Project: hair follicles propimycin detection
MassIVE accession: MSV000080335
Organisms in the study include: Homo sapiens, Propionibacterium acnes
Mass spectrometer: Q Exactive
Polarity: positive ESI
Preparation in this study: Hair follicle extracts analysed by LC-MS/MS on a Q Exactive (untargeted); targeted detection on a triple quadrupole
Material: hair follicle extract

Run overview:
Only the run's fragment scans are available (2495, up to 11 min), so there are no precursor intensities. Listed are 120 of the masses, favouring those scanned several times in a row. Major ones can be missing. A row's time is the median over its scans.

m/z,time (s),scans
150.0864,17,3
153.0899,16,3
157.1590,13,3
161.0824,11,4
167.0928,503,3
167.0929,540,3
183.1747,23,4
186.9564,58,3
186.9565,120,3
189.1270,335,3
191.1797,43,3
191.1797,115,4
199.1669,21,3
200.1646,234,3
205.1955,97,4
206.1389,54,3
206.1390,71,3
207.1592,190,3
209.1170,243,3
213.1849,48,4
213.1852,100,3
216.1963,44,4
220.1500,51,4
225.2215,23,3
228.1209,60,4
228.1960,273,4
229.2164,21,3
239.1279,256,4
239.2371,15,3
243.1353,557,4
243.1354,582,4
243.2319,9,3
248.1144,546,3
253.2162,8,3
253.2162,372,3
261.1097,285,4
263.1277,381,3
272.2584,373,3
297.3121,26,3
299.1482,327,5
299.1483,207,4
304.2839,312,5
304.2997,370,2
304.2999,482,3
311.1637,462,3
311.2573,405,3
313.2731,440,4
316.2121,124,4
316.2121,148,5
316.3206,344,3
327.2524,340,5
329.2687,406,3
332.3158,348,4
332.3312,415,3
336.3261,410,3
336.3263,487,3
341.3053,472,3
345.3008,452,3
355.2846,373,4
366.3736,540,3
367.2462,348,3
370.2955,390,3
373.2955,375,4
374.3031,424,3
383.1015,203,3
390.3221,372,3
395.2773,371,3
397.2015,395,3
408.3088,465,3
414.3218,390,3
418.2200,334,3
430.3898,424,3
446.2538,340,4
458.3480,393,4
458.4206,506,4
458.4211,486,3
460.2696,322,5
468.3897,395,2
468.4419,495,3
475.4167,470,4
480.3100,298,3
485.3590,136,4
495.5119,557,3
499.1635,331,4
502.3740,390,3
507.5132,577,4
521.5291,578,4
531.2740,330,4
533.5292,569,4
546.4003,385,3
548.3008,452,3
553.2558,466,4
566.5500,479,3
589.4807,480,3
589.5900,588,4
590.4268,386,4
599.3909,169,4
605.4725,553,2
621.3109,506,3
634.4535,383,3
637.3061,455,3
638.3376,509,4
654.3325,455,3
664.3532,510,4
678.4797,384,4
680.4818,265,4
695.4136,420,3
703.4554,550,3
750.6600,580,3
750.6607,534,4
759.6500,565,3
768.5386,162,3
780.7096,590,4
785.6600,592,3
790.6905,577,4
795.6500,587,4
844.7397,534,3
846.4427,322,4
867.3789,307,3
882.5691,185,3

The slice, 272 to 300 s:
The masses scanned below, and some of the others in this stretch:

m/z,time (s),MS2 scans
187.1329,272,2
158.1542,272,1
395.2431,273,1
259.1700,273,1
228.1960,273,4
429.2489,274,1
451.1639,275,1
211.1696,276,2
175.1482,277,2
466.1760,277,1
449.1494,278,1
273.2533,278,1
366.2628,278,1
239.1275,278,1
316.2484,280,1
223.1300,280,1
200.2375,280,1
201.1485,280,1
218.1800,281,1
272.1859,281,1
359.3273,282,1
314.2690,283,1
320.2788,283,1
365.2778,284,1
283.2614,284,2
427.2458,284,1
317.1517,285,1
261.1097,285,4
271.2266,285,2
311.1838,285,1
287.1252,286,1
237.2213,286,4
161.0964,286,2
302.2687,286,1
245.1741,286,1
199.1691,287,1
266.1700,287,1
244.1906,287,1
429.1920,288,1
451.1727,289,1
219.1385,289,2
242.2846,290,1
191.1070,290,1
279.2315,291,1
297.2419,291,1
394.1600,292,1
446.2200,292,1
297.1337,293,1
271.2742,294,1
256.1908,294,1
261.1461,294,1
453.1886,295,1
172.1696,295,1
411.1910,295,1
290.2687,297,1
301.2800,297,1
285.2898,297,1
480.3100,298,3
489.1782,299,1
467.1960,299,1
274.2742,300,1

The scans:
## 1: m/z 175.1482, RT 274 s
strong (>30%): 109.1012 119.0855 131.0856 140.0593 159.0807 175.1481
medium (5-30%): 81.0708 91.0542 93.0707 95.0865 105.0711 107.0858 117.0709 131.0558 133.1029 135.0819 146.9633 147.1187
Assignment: The ion is C13H19+. Estimated probability 0.97.
Fragment ions:
  175.1481 precursor
  131.0856 C10H11+ loss of C3H8
  119.0855 C9H11+ loss of C4H8
  117.0709 C9H9+ loss of C4H10
  109.1012 C8H13+ loss of C5H6
  107.0858 C8H11+ loss of C5H8
  95.0865 C7H11+ loss of C6H8
  93.0707 C7H9+ loss of C6H10
  91.0542 C7H7+ loss of C6H12
  81.0708 C6H9+ loss of C7H10

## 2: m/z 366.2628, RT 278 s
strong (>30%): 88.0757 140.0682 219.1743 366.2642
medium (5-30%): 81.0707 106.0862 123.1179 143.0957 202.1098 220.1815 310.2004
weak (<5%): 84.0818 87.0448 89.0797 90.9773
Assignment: Small ions: 106.0862 C4H12NO2+, 88.0757 C4H10NO+, 81.0707 C6H9+.

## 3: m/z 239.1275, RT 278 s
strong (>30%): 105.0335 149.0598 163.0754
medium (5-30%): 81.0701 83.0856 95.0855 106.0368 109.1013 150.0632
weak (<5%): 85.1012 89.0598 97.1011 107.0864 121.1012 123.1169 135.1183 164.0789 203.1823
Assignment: C13H19O4+; most likely C13H18O4 as [M+H]+. No structure assigned. Estimated probability 0.94. Likely class: Benzene and substituted derivatives.
Fragment ions:
  163.0754 C10H11O2+ loss of C3H8O2
  149.0598 C9H9O2+ loss of C4H10O2
  109.1013 C8H13+ loss of C5H6O4
  105.0335 C7H5O+ loss of C6H14O3
  95.0855 C7H11+ loss of C6H8O4
  89.0598 C4H9O2+ loss of C9H10O2
  83.0856 C6H11+ loss of C7H8O4
  81.0701 C6H9+ loss of C7H10O4

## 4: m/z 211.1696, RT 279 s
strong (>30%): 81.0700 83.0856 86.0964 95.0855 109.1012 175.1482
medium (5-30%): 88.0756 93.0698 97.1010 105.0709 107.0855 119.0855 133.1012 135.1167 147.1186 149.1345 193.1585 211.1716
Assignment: Losses from the precursor: H2O to 193.1585, 2 H2O to 175.1482. Small ions: 109.1012 C8H13+, 107.0855 C8H11+, 97.1010 C7H13+, 95.0855 C7H11+, 93.0698 C7H9+, 83.0856 C6H11+, 81.0700 C6H9+.

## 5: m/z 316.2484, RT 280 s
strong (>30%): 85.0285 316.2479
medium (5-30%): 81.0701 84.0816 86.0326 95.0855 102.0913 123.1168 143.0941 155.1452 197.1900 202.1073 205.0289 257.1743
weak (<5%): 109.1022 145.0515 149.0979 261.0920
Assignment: [M+H]+ of CAR 10:0, C17H33NO4 (rule-based lipid annotation). Branching and the place of the chain on the backbone are not determined.
Fragment ions:
  316.2479 precursor
  257.1743 C14H25O4+ loss of C3H9N
  202.1073 C9H16NO4+ loss of C8H18
  197.1900 C13H25O+ loss of C4H9NO3
  109.1022 C8H13+
  102.0913 C5H12NO+
  95.0855 C7H11+
  85.0285 C4H5O2+
  84.0816 C5H10N+
  81.0701 C6H9+

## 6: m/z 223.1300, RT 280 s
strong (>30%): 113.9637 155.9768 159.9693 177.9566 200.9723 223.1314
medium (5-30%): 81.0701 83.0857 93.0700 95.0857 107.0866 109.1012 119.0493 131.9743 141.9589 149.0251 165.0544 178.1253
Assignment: The ion is C11H20NaO3+. Another ion of the same compound would help confirm this. Much of the strong signal is not assigned to this ion.

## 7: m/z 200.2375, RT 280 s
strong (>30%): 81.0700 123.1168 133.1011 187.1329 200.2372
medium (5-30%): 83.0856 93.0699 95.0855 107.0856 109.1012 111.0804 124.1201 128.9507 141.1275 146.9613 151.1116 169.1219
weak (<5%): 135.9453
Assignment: Ion formula probably C13H30N+. Much of the strong signal is not assigned to this ion.

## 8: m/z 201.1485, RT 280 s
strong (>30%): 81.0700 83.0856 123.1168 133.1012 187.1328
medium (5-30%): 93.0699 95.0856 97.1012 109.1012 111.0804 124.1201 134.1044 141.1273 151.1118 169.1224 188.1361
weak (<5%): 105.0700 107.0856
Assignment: C11H21O3+; most likely C11H20O3 as [M+H]+. No structure assigned. Estimated probability 0.98. Likely class: Fatty Acyls.
Fragment ions:
  187.1328 C10H19O3+ loss of CH2
  169.1224 C10H17O2+ loss of CH4O
  151.1118 C10H15O+
  141.1273 C9H17O+ loss of C2H4O2
  133.1012 C10H13+
  111.0804 C7H11O+ loss of C4H10O2
  109.1012 C8H13+ loss of C3H8O3
  107.0856 C8H11+
  105.0700 C8H9+
  97.1012 C7H13+ loss of C4H8O3
  95.0856 C7H11+ loss of C4H10O3
  93.0699 C7H9+
  83.0856 C6H11+ loss of C5H10O3
  81.0700 C6H9+ loss of C5H12O3
Possible structures for C11H20O3 [M+H]+ (probability):
  Methyl 9-oxodecanoate, COC(=O)CCCCCCCC(C)=O (0.43)
  methyl (2S,4S,6R)-2,4,6-trimethyl-7-oxoheptanoate, COC(=O)C(C)CC(C)CC(C)C=O (0.05)
  something else (0.52)

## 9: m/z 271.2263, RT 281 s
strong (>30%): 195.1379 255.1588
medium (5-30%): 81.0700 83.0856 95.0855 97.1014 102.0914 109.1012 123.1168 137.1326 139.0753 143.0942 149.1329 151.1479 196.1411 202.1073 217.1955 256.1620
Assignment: Ion formula probably C16H31O3+. A better scan would help confirm this. Much of the strong signal is not assigned to this ion.

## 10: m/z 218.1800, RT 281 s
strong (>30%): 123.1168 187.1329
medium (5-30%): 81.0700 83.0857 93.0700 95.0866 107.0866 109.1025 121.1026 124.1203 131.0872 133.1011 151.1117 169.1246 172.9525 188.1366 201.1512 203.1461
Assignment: Unknown.

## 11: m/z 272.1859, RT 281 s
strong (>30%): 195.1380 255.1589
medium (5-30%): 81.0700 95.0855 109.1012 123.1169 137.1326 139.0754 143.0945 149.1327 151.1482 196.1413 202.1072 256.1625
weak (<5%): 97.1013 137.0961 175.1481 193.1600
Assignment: The ion is C14H26NO4+. Estimated probability 1.00.
Fragment ions:
  255.1589 C14H23O4+ loss of NH3
  202.1072 C9H16NO4+ loss of C5H10
  195.1380 C12H19O2+ loss of C2H7NO2
  175.1481 C13H19+
  151.1482 C11H19+ loss of C3H7NO4
  149.1327 C11H17+ loss of C3H9NO4
  139.0754 C8H11O2+ loss of C6H15NO2
  137.1326 C10H17+ loss of C4H9NO4
  137.0961 C9H13O+ loss of C5H13NO3
  109.1012 C8H13+ loss of C6H13NO4
  97.1013 C7H13+ loss of C7H13NO4
  95.0855 C7H11+ loss of C7H15NO4
  81.0700 C6H9+ loss of C8H17NO4

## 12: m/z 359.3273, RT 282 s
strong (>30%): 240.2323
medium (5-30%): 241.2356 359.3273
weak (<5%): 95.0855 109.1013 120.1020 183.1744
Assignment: Likely CCCCCCCCCCCC(=O)NCCC[N+](C)(C)CC(O)CO or a close isomer (C20H43N2O3, [M]+). Estimated probability 0.74. Likely class: Fatty Acyls.
Fragment ions:
  359.3273 precursor
  240.2323 C15H30NO+ loss of C5H13NO2

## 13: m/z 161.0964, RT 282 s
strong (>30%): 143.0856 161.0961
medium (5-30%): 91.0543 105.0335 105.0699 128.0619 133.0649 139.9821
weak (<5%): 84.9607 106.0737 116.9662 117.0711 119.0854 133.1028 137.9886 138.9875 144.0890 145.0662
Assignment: C11H13O+; most likely C11H12O as [M+H]+. No structure assigned. Estimated probability 0.75.
Fragment ions:
  161.0961 precursor
  143.0856 C11H11+ loss of H2O
  133.0649 C9H9O+ loss of C2H4
  128.0619 C10H8+•
  119.0854 C9H11+ loss of C2H2O
  105.0699 C8H9+ loss of C3H4O
  105.0335 C7H5O+ loss of C4H8
  91.0543 C7H7+ loss of C4H6O

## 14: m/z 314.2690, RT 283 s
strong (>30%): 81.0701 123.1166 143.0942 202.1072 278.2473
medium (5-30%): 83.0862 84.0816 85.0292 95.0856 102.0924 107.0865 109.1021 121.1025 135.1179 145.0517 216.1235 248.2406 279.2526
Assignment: The ion is C18H36NO3+. Estimated probability 0.99.
Fragment ions:
  278.2473 C18H32NO+ loss of 2 H2O
  109.1021 C8H13+
  107.0865 C8H11+
  95.0856 C7H11+
  85.0292 C4H5O2+
  84.0816 C5H10N+
  83.0862 C6H11+
  81.0701 C6H9+

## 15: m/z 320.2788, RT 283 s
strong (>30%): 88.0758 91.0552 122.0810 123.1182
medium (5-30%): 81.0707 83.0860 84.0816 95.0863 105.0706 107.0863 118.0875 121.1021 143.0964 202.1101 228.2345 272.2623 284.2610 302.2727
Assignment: Small ions: 122.0810 C4H12NO3+, 107.0863 C8H11+, 105.0706 C8H9+, 95.0863 C7H11+, 91.0552 C7H7+, 88.0758 C4H10NO+, 84.0816 C5H10N+, 83.0860 C6H11+, 81.0707 C6H9+.

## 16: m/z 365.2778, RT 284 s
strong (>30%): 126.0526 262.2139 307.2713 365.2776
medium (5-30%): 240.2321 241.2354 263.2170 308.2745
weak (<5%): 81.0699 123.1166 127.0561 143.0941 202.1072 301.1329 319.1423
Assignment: Lauramidopropyl betaine, CCCCCCCCCCCC(=O)NCCC[N+](C)(C)CC(=O)[O-] or a close isomer (C19H38N2O3, [M+Na]+). Estimated probability 0.92. Likely class: Carboxylic acids and derivatives.
Fragment ions:
  365.2776 precursor
  307.2713 C17H36N2NaO+ loss of C2H2O2
  262.2139 C15H29NNaO+ loss of C4H9NO2
  240.2321 C15H30NO+ loss of C4H8NNaO2
  126.0526 C4H9NNaO2+

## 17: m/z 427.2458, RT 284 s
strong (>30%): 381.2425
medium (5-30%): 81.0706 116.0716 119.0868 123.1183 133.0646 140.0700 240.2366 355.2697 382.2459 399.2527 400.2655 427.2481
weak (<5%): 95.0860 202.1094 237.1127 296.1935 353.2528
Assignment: Losses from the precursor: CO to 399.2527. Small ions: 81.0706 C6H9+.

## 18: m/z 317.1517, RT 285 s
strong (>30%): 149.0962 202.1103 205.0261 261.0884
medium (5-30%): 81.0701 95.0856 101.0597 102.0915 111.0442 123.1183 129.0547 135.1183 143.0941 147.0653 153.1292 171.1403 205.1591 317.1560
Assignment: Losses from the precursor: C4H8 to 261.0884. Small ions: 149.0962 C10H13O+, 111.0442 C6H7O2+, 102.0915 C5H12NO+, 95.0856 C7H11+, 81.0701 C6H9+.

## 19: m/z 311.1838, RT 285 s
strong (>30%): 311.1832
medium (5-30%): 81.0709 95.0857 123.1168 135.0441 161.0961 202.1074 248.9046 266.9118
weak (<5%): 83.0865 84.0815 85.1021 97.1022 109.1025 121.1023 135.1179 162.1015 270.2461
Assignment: Small ions: 95.0857 C7H11+, 85.1021 C6H13+, 84.0815 C5H10N+.

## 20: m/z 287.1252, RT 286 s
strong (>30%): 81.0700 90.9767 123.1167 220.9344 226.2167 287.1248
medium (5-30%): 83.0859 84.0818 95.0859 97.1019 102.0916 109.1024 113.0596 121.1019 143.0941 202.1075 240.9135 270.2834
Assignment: Small ions: 102.0916 C5H12NO+, 97.1019 C7H13+, 95.0859 C7H11+, 83.0859 C6H11+, 81.0700 C6H9+.

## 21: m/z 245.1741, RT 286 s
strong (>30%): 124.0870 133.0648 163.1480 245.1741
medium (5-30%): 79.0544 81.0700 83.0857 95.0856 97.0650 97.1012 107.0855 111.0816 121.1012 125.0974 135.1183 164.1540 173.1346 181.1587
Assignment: C13H25O4+; most likely C13H24O4 as [M+H]+. No structure assigned. Estimated probability 0.95.
Fragment ions:
  245.1741 precursor
  181.1587 C12H21O+ loss of CH2O2 + H2O
  163.1480 C12H19+
  133.0648 C9H9O+
  107.0855 C8H11+
  97.1012 C7H13+ loss of C6H12O4
  97.0650 C6H9O+ loss of C7H16O3
  95.0856 C7H11+ loss of C6H14O4
  83.0857 C6H11+ loss of C7H14O4
  81.0700 C6H9+ loss of C7H16O4
  79.0544 C6H7+
Possible structures for C13H24O4 [M+H]+ (probability):
  Brassylic acid, O=C(O)CCCCCCCCCCCC(=O)O (0.11)
  something else (0.89)

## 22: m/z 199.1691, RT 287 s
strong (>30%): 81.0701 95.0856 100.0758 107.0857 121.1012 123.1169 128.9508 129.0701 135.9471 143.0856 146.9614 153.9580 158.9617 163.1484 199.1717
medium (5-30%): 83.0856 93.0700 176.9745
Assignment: Losses from the precursor: 2 H2O to 163.1484. Small ions: 95.0856 C7H11+, 83.0856 C6H11+, 81.0701 C6H9+.

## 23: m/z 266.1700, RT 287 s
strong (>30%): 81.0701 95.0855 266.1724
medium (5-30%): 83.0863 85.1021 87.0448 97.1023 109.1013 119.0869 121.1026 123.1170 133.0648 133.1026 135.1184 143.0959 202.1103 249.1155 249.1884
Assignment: Small ions: 109.1013 C8H13+, 95.0855 C7H11+, 87.0448 C4H7O2+, 85.1021 C6H13+, 83.0863 C6H11+, 81.0701 C6H9+.

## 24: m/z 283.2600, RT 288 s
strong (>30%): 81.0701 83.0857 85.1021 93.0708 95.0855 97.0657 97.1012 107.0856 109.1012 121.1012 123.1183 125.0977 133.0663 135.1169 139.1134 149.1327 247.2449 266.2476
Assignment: Small ions: 83.0857 C6H11+, 81.0701 C6H9+.

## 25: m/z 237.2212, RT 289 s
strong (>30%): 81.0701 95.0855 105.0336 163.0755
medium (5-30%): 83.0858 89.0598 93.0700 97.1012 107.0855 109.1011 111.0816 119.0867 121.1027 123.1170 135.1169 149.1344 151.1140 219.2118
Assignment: The ion is C16H29O+.

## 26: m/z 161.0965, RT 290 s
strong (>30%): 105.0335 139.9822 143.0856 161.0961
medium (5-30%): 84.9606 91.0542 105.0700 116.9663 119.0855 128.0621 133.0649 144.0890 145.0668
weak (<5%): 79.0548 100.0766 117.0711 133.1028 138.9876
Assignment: The ion is C11H13O+. May be an in-source fragment. Estimated probability 1.00.
Fragment ions:
  161.0961 precursor
  143.0856 C11H11+ loss of H2O
  133.0649 C9H9O+ loss of C2H4
  128.0621 C10H8+•
  119.0855 C9H11+ loss of C2H2O
  105.0700 C8H9+ loss of C3H4O
  105.0335 C7H5O+ loss of C4H8
  91.0542 C7H7+ loss of C4H6O
  79.0548 C6H7+ loss of C5H6O

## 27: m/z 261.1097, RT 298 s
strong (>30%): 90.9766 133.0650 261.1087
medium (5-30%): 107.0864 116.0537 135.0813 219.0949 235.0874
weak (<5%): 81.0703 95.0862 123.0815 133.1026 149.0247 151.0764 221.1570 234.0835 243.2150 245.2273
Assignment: Ion formula probably C13H18NaO4+. Another ion of the same compound would help confirm this.

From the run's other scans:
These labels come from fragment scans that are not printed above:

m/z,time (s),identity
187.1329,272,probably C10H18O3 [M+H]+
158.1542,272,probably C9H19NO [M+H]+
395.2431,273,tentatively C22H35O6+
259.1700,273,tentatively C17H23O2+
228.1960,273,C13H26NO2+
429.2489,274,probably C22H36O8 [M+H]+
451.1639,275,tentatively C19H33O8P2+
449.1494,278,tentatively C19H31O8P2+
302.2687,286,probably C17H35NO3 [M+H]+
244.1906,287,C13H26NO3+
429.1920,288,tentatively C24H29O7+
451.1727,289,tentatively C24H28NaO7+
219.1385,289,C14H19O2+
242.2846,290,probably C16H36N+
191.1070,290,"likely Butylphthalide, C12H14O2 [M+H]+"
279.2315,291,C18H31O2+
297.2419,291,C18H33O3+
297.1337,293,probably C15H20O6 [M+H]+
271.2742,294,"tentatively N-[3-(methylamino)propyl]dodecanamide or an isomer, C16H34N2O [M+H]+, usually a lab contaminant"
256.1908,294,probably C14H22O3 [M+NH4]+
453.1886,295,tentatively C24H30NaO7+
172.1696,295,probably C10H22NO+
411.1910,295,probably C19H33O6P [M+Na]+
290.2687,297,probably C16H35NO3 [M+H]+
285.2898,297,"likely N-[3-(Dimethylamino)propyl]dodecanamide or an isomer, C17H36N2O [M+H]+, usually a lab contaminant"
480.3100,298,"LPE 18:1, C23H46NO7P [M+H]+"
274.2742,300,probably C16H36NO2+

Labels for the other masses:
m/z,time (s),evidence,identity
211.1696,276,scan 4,no label
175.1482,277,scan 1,C13H19+
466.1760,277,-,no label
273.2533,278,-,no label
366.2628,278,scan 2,no label
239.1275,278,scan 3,probably C13H18O4 [M+H]+
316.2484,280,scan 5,"CAR 10:0, C17H33NO4 [M+H]+"
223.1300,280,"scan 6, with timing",probably [M+Na]+ of the molecule that gives 201.1485 (C11H20O3)
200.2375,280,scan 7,tentatively C13H30N+ (the spectrum may be mixed)
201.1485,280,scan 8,probably C11H20O3 [M+H]+
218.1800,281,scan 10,no label
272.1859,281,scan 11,C14H26NO4+
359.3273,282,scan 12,"likely CCCCCCCCCCCC(=O)NCCC[N+](C)(C)CC(O)CO or an isomer, C20H43N2O3 [M]+, usually a lab contaminant"
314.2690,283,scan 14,C18H36NO3+
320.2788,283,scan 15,no label
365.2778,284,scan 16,"Lauramidopropyl betaine or an isomer, C19H38N2O3 [M+Na]+, usually a lab contaminant"
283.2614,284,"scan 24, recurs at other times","no label (perhaps background, or a peak's tail)"
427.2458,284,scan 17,no label
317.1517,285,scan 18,no label
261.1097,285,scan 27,tentatively C13H18NaO4+
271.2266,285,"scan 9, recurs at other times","tentatively C16H31O3+ (the spectrum may be mixed) (perhaps background, or a peak's tail)"
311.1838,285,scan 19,no label
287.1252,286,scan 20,no label
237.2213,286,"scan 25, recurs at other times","probably C16H29O+ (perhaps background, or a peak's tail)"
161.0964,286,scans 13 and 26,probably C11H12O [M+H]+
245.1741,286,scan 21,probably C13H24O4 [M+H]+
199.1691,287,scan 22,no label
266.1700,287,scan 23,no label
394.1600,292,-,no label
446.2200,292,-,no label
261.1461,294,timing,probably [M+Na]+ of the molecule that gives 256.1908 (C14H22O3)
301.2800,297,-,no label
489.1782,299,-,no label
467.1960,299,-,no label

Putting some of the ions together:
- At 280 s, 2 masses probably come from one molecule, C11H20O3: 201.1485 [M+H]+ and 223.1300 [M+Na]+.
- At 294 s, 2 masses probably come from one molecule, C14H22O3: 256.1908 [M+NH4]+ and 261.1461 [M+Na]+.